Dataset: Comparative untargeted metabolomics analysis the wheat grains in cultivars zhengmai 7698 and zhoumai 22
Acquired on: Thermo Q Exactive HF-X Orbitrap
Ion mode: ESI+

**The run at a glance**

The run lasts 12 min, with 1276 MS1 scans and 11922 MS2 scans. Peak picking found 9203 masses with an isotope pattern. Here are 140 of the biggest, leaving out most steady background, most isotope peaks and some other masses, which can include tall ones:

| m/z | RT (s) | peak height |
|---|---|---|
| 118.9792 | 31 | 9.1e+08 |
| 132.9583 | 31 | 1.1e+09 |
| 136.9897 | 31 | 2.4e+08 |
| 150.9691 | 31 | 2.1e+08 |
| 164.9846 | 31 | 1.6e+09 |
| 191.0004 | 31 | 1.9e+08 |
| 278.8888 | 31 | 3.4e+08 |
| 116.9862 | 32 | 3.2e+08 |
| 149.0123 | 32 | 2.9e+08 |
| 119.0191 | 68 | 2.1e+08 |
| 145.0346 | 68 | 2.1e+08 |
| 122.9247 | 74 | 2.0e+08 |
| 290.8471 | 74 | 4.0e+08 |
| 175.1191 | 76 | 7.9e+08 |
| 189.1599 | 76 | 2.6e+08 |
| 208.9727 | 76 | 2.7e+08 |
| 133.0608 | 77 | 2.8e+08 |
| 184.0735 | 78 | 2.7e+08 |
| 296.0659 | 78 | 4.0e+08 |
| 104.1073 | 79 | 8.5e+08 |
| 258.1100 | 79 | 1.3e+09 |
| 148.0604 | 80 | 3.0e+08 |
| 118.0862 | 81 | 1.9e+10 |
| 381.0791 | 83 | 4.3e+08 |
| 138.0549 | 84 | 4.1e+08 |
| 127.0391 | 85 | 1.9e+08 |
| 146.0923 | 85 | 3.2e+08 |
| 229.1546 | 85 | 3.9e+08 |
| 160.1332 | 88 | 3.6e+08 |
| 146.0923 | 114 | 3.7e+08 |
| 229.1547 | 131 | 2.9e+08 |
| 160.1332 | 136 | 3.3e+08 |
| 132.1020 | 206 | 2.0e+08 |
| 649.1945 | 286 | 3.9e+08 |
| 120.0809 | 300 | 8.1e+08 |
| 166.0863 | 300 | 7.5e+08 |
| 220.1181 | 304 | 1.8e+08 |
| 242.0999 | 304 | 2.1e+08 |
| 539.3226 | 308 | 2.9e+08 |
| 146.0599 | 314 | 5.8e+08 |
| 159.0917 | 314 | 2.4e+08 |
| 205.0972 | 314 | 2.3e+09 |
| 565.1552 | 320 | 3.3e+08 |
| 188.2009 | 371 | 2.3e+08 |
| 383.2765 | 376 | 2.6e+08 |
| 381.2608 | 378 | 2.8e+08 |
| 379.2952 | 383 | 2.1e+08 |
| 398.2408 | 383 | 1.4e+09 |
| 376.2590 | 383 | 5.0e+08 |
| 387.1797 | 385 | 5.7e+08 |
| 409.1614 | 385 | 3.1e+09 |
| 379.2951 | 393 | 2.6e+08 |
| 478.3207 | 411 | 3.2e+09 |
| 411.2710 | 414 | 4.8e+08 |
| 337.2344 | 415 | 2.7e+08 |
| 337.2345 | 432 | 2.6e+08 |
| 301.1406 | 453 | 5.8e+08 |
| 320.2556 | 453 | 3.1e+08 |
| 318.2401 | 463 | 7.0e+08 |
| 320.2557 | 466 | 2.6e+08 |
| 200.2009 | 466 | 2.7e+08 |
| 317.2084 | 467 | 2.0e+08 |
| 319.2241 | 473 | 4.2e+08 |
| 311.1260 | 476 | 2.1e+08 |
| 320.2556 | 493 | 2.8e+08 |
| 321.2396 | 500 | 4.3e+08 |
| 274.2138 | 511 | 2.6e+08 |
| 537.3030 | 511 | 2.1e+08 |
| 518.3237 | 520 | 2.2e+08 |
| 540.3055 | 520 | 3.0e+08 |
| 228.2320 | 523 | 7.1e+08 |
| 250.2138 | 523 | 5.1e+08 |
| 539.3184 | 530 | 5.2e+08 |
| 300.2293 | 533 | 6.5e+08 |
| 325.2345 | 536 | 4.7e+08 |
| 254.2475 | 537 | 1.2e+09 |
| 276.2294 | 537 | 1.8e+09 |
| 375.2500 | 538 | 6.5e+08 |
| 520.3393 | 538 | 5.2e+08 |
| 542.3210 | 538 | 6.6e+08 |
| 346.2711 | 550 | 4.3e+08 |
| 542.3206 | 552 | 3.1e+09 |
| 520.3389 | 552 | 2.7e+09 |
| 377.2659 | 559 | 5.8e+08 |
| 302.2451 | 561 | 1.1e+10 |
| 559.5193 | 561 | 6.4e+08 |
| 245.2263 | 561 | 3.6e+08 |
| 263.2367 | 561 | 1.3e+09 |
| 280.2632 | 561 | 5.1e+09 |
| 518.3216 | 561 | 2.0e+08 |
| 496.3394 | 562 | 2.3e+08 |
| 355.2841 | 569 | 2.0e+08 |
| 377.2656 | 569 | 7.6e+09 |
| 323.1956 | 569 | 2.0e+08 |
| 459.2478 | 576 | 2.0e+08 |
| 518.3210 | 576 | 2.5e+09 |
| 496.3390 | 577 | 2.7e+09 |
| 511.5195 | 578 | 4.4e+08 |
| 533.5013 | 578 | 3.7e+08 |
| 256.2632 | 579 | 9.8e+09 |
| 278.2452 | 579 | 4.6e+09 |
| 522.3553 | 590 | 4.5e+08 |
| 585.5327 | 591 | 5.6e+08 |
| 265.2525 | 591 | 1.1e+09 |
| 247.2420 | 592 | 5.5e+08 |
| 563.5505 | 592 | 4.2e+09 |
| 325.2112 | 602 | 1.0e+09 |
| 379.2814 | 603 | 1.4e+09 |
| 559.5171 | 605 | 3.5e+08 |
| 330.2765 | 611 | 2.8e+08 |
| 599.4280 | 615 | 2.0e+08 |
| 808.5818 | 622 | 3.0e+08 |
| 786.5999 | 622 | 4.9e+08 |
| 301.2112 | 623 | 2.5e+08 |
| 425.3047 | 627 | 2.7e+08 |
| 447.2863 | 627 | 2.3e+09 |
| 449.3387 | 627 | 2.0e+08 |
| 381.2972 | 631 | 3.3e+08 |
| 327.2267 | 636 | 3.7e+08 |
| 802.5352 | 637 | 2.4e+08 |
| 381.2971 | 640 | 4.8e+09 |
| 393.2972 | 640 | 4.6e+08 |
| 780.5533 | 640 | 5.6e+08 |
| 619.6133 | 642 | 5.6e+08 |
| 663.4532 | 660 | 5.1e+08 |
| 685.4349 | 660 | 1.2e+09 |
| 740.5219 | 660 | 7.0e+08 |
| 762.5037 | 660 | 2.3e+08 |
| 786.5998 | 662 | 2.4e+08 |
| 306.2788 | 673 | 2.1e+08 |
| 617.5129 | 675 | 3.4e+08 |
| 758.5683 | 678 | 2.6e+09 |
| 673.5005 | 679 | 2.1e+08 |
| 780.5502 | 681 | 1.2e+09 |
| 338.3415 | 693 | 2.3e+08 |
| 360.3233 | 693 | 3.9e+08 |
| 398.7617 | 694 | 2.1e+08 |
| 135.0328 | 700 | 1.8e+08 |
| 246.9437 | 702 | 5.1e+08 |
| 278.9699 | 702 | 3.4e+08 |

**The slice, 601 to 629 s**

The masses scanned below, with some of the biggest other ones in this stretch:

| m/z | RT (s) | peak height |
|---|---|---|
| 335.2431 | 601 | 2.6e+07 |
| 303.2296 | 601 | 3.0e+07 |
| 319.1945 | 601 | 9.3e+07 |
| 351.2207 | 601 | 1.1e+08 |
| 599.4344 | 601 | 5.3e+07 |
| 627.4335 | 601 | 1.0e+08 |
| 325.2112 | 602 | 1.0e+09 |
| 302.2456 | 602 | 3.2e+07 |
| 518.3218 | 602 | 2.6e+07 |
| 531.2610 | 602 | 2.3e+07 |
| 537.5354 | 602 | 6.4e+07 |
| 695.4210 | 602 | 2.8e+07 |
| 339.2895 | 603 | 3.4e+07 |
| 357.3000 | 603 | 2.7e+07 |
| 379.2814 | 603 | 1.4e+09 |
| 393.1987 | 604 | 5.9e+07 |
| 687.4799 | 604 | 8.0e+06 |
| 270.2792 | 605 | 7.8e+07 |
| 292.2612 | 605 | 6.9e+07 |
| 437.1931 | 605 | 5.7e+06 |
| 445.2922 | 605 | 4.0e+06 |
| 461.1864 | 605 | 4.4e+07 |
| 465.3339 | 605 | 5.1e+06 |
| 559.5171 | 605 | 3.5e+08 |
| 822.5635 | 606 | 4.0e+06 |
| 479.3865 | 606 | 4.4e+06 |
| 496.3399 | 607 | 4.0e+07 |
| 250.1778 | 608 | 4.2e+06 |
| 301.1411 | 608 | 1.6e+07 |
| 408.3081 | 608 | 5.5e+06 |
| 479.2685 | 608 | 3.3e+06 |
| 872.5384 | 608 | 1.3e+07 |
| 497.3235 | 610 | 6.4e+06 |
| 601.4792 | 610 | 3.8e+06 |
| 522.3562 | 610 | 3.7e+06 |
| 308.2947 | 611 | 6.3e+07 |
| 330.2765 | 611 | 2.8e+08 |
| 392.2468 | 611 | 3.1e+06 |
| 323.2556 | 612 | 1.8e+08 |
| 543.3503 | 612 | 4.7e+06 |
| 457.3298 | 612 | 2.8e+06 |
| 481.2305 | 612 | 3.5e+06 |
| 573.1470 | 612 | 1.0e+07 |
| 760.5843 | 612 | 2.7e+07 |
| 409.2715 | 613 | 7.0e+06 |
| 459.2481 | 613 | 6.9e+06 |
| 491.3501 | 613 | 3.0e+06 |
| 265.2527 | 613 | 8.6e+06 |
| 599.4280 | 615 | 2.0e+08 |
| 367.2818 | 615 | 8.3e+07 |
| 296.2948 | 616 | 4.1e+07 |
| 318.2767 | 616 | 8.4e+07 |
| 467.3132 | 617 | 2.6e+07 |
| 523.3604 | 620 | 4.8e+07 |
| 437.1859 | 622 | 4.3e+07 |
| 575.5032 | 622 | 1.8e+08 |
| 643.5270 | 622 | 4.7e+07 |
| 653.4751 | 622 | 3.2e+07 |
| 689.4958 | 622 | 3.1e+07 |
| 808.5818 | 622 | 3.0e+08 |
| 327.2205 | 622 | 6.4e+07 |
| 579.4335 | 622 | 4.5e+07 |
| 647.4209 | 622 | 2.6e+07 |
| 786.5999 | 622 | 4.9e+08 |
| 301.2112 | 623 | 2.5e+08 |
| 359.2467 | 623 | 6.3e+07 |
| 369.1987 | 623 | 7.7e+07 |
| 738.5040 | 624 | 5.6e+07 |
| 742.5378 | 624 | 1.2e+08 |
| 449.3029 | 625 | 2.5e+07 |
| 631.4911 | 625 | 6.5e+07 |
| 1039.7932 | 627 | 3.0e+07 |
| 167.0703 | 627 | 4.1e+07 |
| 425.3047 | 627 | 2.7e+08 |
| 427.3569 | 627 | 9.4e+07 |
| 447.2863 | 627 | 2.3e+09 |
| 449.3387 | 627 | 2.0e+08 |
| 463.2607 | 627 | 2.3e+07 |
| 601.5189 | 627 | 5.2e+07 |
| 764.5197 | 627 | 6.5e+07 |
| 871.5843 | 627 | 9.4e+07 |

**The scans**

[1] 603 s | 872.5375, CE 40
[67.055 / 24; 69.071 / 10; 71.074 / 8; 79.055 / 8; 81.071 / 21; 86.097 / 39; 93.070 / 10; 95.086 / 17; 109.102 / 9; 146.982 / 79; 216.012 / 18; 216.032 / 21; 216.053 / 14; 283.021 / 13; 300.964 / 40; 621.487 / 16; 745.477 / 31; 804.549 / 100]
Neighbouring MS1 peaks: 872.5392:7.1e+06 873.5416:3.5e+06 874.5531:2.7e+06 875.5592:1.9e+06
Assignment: By mass alone: 109.102 C8H13+, 95.086 C7H11+, 93.070 C7H9+, 86.097 C5H12N+, 81.071 C6H9+, 79.055 C6H7+, 69.071 C5H9+, 67.055 C5H7+. Formula: undetermined. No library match.

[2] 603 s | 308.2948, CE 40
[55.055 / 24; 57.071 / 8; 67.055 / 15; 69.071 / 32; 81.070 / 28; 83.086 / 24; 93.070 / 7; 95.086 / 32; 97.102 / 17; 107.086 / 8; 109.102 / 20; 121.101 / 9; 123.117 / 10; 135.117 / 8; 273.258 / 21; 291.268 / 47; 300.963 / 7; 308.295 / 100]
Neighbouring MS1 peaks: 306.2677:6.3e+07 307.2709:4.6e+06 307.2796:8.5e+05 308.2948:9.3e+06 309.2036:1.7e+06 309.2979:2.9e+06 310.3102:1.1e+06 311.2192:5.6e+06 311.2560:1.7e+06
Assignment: Ion C20H38NO+, likely [M+H]+ of C20H37NO; structure open. (p = 0.86).
Fragment ions: 308.295 precursor; 291.268 C20H35O+ (loss of NH3); 273.258 C20H33+ (loss of H2O + NH3); 135.117 C10H15+; 123.117 C9H15+; 121.101 C9H13+; 109.102 C8H13+; 107.086 C8H11+; 97.102 C7H13+; 95.086 C7H11+; 93.070 C7H9+; 83.086 C6H11+; 81.070 C6H9+; 69.071 C5H9+; 67.055 C5H7+; 57.071 C4H9+; 55.055 C4H7+

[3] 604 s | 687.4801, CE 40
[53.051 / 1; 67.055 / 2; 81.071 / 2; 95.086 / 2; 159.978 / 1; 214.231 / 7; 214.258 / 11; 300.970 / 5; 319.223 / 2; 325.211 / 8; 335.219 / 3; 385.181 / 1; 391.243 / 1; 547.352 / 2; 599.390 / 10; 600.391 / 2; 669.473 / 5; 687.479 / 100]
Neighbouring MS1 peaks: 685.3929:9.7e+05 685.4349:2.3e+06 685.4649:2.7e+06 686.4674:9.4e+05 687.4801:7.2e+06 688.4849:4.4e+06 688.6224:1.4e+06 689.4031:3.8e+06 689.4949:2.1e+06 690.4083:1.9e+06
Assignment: Neutral losses: H2O to 669.473. By mass alone: 95.086 C7H11+, 81.071 C6H9+, 67.055 C5H7+. Formula: undetermined. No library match.

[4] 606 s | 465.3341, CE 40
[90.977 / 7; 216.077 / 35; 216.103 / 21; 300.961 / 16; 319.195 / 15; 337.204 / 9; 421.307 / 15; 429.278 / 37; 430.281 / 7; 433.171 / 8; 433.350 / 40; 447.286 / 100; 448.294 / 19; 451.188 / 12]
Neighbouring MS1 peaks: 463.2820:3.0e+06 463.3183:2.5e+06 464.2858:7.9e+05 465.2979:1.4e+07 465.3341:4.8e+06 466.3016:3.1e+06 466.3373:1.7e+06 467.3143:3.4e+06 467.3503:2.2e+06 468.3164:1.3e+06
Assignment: Best ion formula, uncertain: C24H50O6P+. This ion alone may not settle the call. The spectrum may be mixed.

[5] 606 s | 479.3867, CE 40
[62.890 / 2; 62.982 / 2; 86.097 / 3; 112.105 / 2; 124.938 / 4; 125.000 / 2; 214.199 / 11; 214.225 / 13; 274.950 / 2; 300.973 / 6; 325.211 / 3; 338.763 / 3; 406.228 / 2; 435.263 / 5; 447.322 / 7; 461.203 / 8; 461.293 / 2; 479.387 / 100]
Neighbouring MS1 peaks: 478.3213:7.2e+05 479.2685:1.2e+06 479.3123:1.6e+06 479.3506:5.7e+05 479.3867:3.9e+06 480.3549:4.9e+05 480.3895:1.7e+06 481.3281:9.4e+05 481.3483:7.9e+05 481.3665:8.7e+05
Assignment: By mass alone: 86.097 C5H12N+. Formula: undetermined. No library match.

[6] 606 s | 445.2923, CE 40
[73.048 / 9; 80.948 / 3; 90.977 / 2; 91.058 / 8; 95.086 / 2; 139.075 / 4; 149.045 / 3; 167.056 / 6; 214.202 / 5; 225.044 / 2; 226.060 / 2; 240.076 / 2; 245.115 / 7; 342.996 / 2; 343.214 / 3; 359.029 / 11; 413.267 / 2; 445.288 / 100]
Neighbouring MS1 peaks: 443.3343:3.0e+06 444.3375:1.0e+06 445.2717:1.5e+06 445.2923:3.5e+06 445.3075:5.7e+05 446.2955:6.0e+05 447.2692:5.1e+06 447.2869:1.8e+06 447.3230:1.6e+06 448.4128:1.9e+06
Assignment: Reads as siloxane background ion. (p = 0.95)

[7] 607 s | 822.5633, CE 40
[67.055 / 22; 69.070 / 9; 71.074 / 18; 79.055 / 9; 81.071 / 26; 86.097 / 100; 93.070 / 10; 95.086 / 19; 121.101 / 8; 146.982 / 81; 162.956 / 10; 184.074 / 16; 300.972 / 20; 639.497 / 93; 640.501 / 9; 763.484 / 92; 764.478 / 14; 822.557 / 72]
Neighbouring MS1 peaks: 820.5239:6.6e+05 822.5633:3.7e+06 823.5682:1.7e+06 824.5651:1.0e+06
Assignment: By mass alone: 95.086 C7H11+, 93.070 C7H9+, 86.097 C5H12N+, 81.071 C6H9+, 79.055 C6H7+, 69.070 C5H9+, 67.055 C5H7+. Formula: undetermined. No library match.

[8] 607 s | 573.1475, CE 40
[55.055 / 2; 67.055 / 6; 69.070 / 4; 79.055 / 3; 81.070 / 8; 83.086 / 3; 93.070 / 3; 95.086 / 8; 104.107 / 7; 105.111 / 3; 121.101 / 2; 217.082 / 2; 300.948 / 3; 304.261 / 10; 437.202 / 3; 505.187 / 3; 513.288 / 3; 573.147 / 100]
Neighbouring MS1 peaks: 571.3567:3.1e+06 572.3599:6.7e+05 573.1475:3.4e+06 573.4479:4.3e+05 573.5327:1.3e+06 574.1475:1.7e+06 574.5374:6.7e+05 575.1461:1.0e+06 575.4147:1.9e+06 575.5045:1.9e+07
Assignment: By mass alone: 121.101 C9H13+, 104.107 C5H14NO+, 95.086 C7H11+, 93.070 C7H9+, 83.086 C6H11+, 81.070 C6H9+, 79.055 C6H7+, 69.070 C5H9+, 67.055 C5H7+, 55.055 C4H7+. Formula: undetermined. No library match.

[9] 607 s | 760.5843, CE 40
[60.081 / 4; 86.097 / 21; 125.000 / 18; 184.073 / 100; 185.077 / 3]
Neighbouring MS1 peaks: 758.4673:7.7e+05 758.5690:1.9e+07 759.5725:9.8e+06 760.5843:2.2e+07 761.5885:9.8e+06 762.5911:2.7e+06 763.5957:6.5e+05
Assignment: Level 3: PC 34:1 | C42H82NO8P | [M+H]+.
Fragment ions: 184.073 C5H15NO4P+; 125.000 C2H6O4P+; 86.097 C5H12N+; 60.081 C3H10N+

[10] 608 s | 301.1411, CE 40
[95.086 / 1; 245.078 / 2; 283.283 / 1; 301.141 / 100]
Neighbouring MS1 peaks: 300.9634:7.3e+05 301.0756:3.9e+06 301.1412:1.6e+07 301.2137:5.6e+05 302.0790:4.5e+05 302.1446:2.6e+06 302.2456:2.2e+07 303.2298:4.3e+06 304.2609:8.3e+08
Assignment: Ion formula C16H22NaO4+; adduct and structure open. (p = 0.94).
Fragment ions: 301.141 precursor; 245.078 C12H14NaO4+ (loss of C4H8); 95.086 C7H11+

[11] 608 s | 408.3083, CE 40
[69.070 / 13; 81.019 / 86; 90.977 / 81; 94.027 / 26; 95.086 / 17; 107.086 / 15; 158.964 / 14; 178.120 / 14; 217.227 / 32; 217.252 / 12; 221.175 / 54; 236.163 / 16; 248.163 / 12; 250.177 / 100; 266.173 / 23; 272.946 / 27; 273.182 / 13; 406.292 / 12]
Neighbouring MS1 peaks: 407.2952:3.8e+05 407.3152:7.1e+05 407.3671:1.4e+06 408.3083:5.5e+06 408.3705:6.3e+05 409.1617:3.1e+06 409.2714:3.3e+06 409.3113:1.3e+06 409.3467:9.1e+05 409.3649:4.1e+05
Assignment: By mass alone: 107.086 C8H11+, 95.086 C7H11+, 69.070 C5H9+. Formula: undetermined. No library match.

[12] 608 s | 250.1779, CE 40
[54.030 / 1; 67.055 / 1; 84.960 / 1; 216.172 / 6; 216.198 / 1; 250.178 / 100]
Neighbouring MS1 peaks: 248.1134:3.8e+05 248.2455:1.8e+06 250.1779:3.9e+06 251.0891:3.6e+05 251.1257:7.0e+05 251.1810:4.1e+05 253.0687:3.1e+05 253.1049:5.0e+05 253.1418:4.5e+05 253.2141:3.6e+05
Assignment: Best ion formula, uncertain: C13H25NNaO2+.

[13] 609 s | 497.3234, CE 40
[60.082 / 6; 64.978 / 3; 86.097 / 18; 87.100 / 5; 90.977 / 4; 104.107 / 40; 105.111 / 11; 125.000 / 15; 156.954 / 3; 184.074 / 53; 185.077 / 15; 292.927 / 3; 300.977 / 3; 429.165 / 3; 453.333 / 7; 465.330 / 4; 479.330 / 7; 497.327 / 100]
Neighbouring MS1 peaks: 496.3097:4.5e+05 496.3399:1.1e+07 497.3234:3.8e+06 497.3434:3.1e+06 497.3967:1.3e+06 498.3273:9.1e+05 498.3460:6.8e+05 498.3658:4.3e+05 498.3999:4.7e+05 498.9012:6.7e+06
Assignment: By mass alone: 104.107 C5H14NO+, 86.097 C5H12N+, 60.082 C3H10N+. Formula: undetermined. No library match. The spectrum may be mixed.

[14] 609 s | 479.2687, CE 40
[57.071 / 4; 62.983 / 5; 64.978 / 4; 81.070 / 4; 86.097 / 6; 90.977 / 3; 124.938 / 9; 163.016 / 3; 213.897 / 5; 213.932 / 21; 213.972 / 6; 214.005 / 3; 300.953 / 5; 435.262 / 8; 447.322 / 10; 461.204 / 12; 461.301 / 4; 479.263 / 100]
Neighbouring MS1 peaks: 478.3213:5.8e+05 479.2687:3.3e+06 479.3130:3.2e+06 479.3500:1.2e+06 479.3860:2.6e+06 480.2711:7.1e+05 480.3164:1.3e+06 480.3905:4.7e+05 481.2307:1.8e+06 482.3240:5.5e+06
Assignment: By mass alone: 86.097 C5H12N+, 81.070 C6H9+, 57.071 C4H9+. Formula: undetermined. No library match. The spectrum may be mixed.

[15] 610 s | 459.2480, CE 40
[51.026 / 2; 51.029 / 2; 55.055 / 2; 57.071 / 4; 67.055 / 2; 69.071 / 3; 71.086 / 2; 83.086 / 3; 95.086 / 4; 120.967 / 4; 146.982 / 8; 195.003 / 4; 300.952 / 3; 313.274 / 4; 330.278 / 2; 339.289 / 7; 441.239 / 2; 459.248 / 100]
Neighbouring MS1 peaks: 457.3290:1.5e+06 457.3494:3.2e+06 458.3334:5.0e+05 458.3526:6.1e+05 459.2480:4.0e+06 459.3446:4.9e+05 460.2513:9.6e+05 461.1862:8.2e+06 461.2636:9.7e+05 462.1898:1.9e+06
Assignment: Probably LPA 18:1, C21H41O7P, as [M+Na]+. (p = 0.80).
Fragment ions: 459.248 precursor; 441.239 C21H39NaO6P+ (loss of H2O); 339.289 C19H40NaO3+; 313.274 C19H37O3+; 195.003 C3H9NaO6P+; 146.982 C2H5NaO4P+; 95.086 C7H11+; 83.086 C6H11+; 71.086 C5H11+; 69.071 C5H9+; 67.055 C5H7+; 57.071 C4H9+; 55.055 C4H7+

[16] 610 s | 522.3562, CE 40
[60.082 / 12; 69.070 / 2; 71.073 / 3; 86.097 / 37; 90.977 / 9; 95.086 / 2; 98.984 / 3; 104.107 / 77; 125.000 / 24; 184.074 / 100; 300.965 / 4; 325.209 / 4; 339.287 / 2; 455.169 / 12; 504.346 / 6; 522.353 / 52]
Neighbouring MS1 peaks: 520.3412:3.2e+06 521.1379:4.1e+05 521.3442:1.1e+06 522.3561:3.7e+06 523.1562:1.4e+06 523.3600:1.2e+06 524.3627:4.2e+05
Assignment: Fragments are those of a lysophosphatidylcholine. Mass fits LPC 18:1, C26H52NO7P, as [M+H]+. The chain is known only by its carbons and double bonds.
Fragment ions: 522.353 precursor; 504.346 C26H51NO6P+ (loss of H2O); 184.074 C5H15NO4P+; 125.000 C2H6O4P+; 104.107 C5H14NO+; 86.097 C5H12N+; 60.082 C3H10N+

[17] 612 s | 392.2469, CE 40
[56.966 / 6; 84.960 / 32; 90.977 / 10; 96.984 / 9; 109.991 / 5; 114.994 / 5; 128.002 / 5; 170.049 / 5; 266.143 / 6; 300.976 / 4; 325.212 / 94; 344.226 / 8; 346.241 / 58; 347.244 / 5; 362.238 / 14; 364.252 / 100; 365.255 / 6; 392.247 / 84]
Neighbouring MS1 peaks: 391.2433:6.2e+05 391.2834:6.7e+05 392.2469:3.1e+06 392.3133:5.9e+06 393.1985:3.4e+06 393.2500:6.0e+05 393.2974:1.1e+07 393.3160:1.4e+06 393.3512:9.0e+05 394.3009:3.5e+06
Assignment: Neutral losses: CO to 364.252, CH2O2 to 346.241. Formula: undetermined. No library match. The spectrum may be mixed.

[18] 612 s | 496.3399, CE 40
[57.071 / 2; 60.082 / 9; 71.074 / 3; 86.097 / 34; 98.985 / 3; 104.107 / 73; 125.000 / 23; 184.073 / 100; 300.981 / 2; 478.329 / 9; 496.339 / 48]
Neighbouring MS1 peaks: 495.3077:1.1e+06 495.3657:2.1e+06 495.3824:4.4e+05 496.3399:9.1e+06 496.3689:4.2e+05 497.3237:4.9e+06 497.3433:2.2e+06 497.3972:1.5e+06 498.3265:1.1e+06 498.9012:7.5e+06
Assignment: Lipid: LPC 16:0 (C24H50NO7P, [M+H]+).
Fragment ions: 496.339 precursor; 478.329 C24H49NO6P+ (loss of H2O); 184.073 C5H15NO4P+; 125.000 C2H6O4P+; 104.107 C5H14NO+; 86.097 C5H12N+; 60.082 C3H10N+

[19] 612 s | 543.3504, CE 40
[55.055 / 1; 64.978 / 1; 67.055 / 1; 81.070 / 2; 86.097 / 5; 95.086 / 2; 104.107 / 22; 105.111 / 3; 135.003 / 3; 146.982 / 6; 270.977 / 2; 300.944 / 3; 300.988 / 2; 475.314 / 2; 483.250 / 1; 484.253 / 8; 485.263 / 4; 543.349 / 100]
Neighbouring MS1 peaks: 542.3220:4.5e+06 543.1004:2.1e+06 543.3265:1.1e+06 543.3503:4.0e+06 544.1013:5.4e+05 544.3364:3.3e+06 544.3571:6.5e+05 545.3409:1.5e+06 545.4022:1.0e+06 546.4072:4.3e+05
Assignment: By mass alone: 104.107 C5H14NO+, 95.086 C7H11+, 86.097 C5H12N+, 81.070 C6H9+, 67.055 C5H7+, 55.055 C4H7+. Formula: undetermined. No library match.

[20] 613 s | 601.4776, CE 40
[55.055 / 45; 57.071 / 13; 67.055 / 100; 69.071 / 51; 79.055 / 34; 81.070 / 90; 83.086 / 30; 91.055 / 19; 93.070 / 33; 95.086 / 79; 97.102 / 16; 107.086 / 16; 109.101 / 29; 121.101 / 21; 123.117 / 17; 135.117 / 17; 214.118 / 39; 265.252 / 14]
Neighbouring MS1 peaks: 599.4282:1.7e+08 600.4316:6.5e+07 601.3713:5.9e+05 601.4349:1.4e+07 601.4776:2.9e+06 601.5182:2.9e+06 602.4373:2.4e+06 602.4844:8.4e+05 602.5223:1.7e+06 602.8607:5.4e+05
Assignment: Best ion formula, uncertain: C36H66NaO5+. The spectrum may be mixed.
Fragment ions: 265.252 C18H33O+; 135.117 C10H15+; 123.117 C9H15+; 121.101 C9H13+; 109.101 C8H13+; 107.086 C8H11+; 97.102 C7H13+; 95.086 C7H11+; 93.070 C7H9+; 91.055 C7H7+; 83.086 C6H11+; 81.070 C6H9+; 79.055 C6H7+; 69.071 C5H9+; 67.055 C5H7+; 57.071 C4H9+; 55.055 C4H7+

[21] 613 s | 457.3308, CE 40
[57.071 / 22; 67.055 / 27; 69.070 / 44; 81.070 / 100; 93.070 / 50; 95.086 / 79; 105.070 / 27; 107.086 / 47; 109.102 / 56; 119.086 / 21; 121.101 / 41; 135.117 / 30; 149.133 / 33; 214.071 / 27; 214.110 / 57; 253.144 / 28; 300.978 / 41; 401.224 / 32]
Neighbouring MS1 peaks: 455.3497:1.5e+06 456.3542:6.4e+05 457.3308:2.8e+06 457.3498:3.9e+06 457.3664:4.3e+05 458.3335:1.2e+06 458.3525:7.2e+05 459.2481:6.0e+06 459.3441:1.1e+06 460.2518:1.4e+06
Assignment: Best ion formula, uncertain: C29H45O4+. The call may need more than this one scan. (p = 0.81) The spectrum may be mixed.
Fragment ions: 253.144 C14H21O4+; 149.133 C11H17+; 135.117 C10H15+; 121.101 C9H13+; 119.086 C9H11+; 109.102 C8H13+; 107.086 C8H11+; 105.070 C8H9+; 95.086 C7H11+; 93.070 C7H9+; 81.070 C6H9+; 69.070 C5H9+; 67.055 C5H7+; 57.071 C4H9+

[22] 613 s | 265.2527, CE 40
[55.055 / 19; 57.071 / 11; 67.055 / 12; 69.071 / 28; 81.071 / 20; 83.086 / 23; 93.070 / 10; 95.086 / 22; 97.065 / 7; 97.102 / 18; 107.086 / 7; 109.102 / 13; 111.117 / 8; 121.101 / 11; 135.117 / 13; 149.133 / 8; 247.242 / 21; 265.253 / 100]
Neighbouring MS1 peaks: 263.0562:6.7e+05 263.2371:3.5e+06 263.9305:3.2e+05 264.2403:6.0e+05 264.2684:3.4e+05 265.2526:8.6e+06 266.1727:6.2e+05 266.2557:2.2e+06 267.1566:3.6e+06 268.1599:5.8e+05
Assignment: Ion formula C18H33O+; adduct and structure open. (p = 1.00). Likely class: Fatty Acyls.
Fragment ions: 265.253 precursor; 247.242 C18H31+ (loss of H2O); 149.133 C11H17+; 135.117 C10H15+; 121.101 C9H13+; 111.117 C8H15+; 109.102 C8H13+; 107.086 C8H11+; 97.102 C7H13+; 97.065 C6H9O+; 95.086 C7H11+; 93.070 C7H9+; 83.086 C6H11+; 81.071 C6H9+; 69.071 C5H9+; 67.055 C5H7+; 57.071 C4H9+; 55.055 C4H7+

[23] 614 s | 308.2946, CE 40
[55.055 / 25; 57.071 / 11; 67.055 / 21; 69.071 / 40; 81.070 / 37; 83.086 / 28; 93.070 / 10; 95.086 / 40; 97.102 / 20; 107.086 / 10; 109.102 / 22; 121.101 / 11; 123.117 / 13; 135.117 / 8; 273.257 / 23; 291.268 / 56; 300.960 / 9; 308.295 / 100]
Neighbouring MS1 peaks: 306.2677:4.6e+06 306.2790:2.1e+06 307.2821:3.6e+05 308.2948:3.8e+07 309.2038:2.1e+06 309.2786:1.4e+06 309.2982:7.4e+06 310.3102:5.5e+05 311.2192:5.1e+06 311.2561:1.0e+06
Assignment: Ion C20H38NO+, likely [M+H]+ of C20H37NO; structure open. (p = 0.86).
Fragment ions: 308.295 precursor; 291.268 C20H35O+ (loss of NH3); 273.257 C20H33+ (loss of H2O + NH3); 135.117 C10H15+; 123.117 C9H15+; 121.101 C9H13+; 109.102 C8H13+; 107.086 C8H11+; 97.102 C7H13+; 95.086 C7H11+; 93.070 C7H9+; 83.086 C6H11+; 81.070 C6H9+; 69.071 C5H9+; 67.055 C5H7+; 57.071 C4H9+; 55.055 C4H7+

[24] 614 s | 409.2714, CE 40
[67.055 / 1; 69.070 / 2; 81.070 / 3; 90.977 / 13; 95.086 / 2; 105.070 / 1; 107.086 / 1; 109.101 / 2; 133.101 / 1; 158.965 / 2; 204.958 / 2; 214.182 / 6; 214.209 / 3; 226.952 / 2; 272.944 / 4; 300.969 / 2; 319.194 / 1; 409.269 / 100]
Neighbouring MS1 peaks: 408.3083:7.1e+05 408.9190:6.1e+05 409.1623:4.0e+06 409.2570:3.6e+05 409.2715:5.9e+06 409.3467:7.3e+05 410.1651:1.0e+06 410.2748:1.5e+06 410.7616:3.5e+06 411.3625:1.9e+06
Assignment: By mass alone: 109.101 C8H13+, 107.086 C8H11+, 105.070 C8H9+, 95.086 C7H11+, 81.070 C6H9+, 69.070 C5H9+, 67.055 C5H7+. Formula: undetermined. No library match.

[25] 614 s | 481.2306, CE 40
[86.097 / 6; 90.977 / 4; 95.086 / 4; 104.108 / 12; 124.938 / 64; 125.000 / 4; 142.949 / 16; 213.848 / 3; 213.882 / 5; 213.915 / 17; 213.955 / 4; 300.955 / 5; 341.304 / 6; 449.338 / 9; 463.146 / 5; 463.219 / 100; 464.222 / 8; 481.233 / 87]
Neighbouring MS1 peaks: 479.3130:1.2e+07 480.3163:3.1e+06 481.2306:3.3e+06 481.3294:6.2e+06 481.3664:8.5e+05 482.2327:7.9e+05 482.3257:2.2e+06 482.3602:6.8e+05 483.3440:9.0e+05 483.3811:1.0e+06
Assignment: Appears at about the same time as scan 15, and the two masses fit one molecule, C21H41O7P, as [M+Na]+ there and [M+2Na-H]+ here. From this scan alone: By mass alone: 104.108 C5H14NO+, 86.097 C5H12N+. Formula: undetermined. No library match. The spectrum may be mixed.

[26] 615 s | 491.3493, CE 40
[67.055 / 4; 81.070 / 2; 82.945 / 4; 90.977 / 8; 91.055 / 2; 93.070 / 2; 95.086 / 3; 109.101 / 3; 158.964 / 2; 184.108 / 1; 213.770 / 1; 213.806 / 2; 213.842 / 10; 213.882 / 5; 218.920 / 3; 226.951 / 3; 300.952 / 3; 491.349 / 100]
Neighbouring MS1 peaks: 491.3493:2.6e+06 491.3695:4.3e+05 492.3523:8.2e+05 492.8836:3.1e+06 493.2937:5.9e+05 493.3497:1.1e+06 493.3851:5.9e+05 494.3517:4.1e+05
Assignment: By mass alone: 109.101 C8H13+, 95.086 C7H11+, 93.070 C7H9+, 91.055 C7H7+, 81.070 C6H9+, 67.055 C5H7+. Formula: undetermined. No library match.

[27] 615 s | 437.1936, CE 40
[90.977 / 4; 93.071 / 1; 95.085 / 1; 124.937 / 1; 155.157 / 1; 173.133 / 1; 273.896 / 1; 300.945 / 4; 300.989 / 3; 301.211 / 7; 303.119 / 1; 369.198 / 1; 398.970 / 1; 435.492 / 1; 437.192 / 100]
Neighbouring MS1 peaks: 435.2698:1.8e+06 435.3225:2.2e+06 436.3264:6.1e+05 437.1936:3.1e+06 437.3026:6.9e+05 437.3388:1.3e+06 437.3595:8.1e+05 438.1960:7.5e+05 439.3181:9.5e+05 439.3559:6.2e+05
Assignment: By mass alone: 173.133 C13H17+, 95.085 C7H11+, 93.071 C7H9+. Formula: undetermined. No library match.

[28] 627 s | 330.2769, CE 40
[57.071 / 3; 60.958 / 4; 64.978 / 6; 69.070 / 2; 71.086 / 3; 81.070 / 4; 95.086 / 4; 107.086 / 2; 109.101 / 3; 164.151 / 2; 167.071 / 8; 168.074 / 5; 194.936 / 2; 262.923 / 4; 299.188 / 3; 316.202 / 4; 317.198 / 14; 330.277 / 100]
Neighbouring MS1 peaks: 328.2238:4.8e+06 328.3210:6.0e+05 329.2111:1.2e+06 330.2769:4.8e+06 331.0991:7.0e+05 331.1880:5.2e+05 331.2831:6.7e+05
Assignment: This mass peaks at the same time as that of scan 2, and together they fit one molecule, C20H37NO, as [M+H]+ there and [M+Na]+ here. So this ion is probably C20H37NNaO+.

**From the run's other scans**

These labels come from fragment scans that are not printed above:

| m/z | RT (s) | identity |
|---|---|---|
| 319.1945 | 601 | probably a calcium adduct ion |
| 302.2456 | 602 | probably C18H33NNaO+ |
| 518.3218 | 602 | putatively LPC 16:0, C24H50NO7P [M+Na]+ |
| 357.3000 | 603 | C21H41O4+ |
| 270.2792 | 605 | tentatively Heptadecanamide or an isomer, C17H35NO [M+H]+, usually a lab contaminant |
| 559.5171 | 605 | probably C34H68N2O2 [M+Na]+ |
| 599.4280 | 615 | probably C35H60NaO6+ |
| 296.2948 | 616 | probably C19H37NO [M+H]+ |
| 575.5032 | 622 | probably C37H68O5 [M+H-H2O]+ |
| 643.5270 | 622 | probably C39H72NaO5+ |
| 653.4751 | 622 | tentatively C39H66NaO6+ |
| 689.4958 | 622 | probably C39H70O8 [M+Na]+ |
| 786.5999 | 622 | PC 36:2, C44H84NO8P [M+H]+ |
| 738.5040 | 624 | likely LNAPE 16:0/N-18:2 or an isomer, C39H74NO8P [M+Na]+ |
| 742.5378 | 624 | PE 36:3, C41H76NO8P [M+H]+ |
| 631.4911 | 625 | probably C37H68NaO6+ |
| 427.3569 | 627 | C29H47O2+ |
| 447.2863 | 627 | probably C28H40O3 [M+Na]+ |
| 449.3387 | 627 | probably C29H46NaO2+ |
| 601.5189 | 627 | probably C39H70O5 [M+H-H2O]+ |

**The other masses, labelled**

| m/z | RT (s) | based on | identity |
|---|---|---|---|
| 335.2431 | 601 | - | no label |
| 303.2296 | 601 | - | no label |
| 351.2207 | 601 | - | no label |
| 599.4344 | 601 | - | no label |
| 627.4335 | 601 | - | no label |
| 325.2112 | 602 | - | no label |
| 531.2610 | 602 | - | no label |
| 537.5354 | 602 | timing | probably [M+H]+ of the molecule that gives 559.5171 (C34H68N2O2) |
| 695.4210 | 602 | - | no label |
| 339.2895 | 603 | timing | probably [M+H-H2O]+ of the molecule that gives 357.3000 (C21H40O4) |
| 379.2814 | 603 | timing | probably [M+Na]+ of the molecule that gives 357.3000 (C21H40O4) |
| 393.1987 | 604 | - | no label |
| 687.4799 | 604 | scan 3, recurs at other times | no label (perhaps background, or a peak's tail) |
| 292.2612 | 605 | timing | probably [M+Na]+ of the molecule that gives 270.2792 (tentatively Heptadecanamide or an isomer), usually a lab contaminant |
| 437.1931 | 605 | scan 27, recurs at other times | no label (perhaps background, or a peak's tail) |
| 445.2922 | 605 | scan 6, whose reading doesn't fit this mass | no label |
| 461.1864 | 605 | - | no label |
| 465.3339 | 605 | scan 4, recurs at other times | tentatively C24H50O6P+ (the spectrum may be mixed) (perhaps background, or a peak's tail) |
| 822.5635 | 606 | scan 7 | no label |
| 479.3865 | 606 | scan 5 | no label |
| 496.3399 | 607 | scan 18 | LPC 16:0, C24H50NO7P [M+H]+ |
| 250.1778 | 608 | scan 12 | tentatively C13H25NNaO2+ |
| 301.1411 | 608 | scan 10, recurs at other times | C16H22NaO4+ (perhaps background, or a peak's tail) |
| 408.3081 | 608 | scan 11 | no label |
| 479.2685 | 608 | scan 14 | no label |
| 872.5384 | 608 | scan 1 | no label |
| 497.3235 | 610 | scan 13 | no label |
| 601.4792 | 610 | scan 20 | tentatively C36H66NaO5+ (the spectrum may be mixed) |
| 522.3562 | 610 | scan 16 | LPC 18:1, C26H52NO7P [M+H]+ |
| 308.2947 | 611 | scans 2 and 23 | probably C20H37NO [M+H]+ |
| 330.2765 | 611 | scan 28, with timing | probably [M+Na]+ of the molecule that gives 308.2947 (C20H37NO) |
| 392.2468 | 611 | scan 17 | no label |
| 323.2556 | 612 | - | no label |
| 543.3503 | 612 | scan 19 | no label |
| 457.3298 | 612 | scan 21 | tentatively C29H45O4+ (the spectrum may be mixed) |
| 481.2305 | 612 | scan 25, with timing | probably [M+2Na-H]+ of the molecule that gives 459.2481 (likely LPA 18:1) |
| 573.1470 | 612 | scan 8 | no label |
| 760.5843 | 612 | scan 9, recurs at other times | PC 34:1, C42H82NO8P [M+H]+ (perhaps background, or a peak's tail) |
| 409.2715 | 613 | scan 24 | no label |
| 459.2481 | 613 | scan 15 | likely LPA 18:1, C21H41O7P [M+Na]+ |
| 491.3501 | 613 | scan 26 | no label |
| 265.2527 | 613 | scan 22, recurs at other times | C18H33O+ (perhaps background, or a peak's tail) |
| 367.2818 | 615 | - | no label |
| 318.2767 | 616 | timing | probably [M+Na]+ of the molecule that gives 296.2948 (C19H37NO) |
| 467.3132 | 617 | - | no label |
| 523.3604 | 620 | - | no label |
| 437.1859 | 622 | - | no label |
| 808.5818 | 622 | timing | probably [M+Na]+ of the molecule that gives 786.5999 (PC 36:2) |
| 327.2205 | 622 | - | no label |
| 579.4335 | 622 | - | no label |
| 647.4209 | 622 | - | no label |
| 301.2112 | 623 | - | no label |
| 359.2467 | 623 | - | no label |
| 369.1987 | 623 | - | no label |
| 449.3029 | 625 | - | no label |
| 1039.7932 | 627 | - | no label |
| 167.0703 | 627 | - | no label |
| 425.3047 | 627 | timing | probably [M+H]+ of the molecule that gives 447.2863 (C28H40O3) |
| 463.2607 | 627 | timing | probably [M+K]+ of the molecule that gives 447.2863 (C28H40O3) |
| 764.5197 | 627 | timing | probably [M+Na]+ of the molecule that gives 742.5378 (PE 36:3) |
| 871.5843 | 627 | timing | probably [2M+Na]+ of the molecule that gives 447.2863 (C28H40O3) |

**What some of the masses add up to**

- At 603 s, 3 masses probably come from one molecule, C21H40O4: 357.3000 [M+H]+, 379.2814 [M+Na]+ and 339.2895 [M+H-H2O]+.
- At 605 s, 2 masses probably come from one molecule, tentatively Heptadecanamide or an isomer (C17H35NO), usually a lab contaminant: 270.2792 [M+H]+ and 292.2612 [M+Na]+.
- At 605 s, 2 masses probably come from one molecule, C34H68N2O2: 559.5171 [M+Na]+ and 537.5354 [M+H]+.
- At 611 s, 2 masses probably come from one molecule, C20H37NO: 308.2947 [M+H]+ and 330.2765 [M+Na]+.
- At 613 s, 2 masses probably come from one molecule, likely LPA 18:1 (C21H41O7P): 459.2481 [M+Na]+ and 481.2305 [M+2Na-H]+.
- At 616 s, 2 masses probably come from one molecule, C19H37NO: 296.2948 [M+H]+ and 318.2767 [M+Na]+.
- At 622 s, 2 masses probably come from one molecule, PC 36:2 (C44H84NO8P): 786.5999 [M+H]+ and 808.5818 [M+Na]+.
- At 624 s, 2 masses probably come from one molecule, PE 36:3 (C41H76NO8P): 742.5378 [M+H]+ and 764.5197 [M+Na]+.
- At 627 s, 4 masses probably come from one molecule, C28H40O3: 447.2863 [M+Na]+, 425.3047 [M+H]+, 463.2607 [M+K]+ and 871.5843 [2M+Na]+.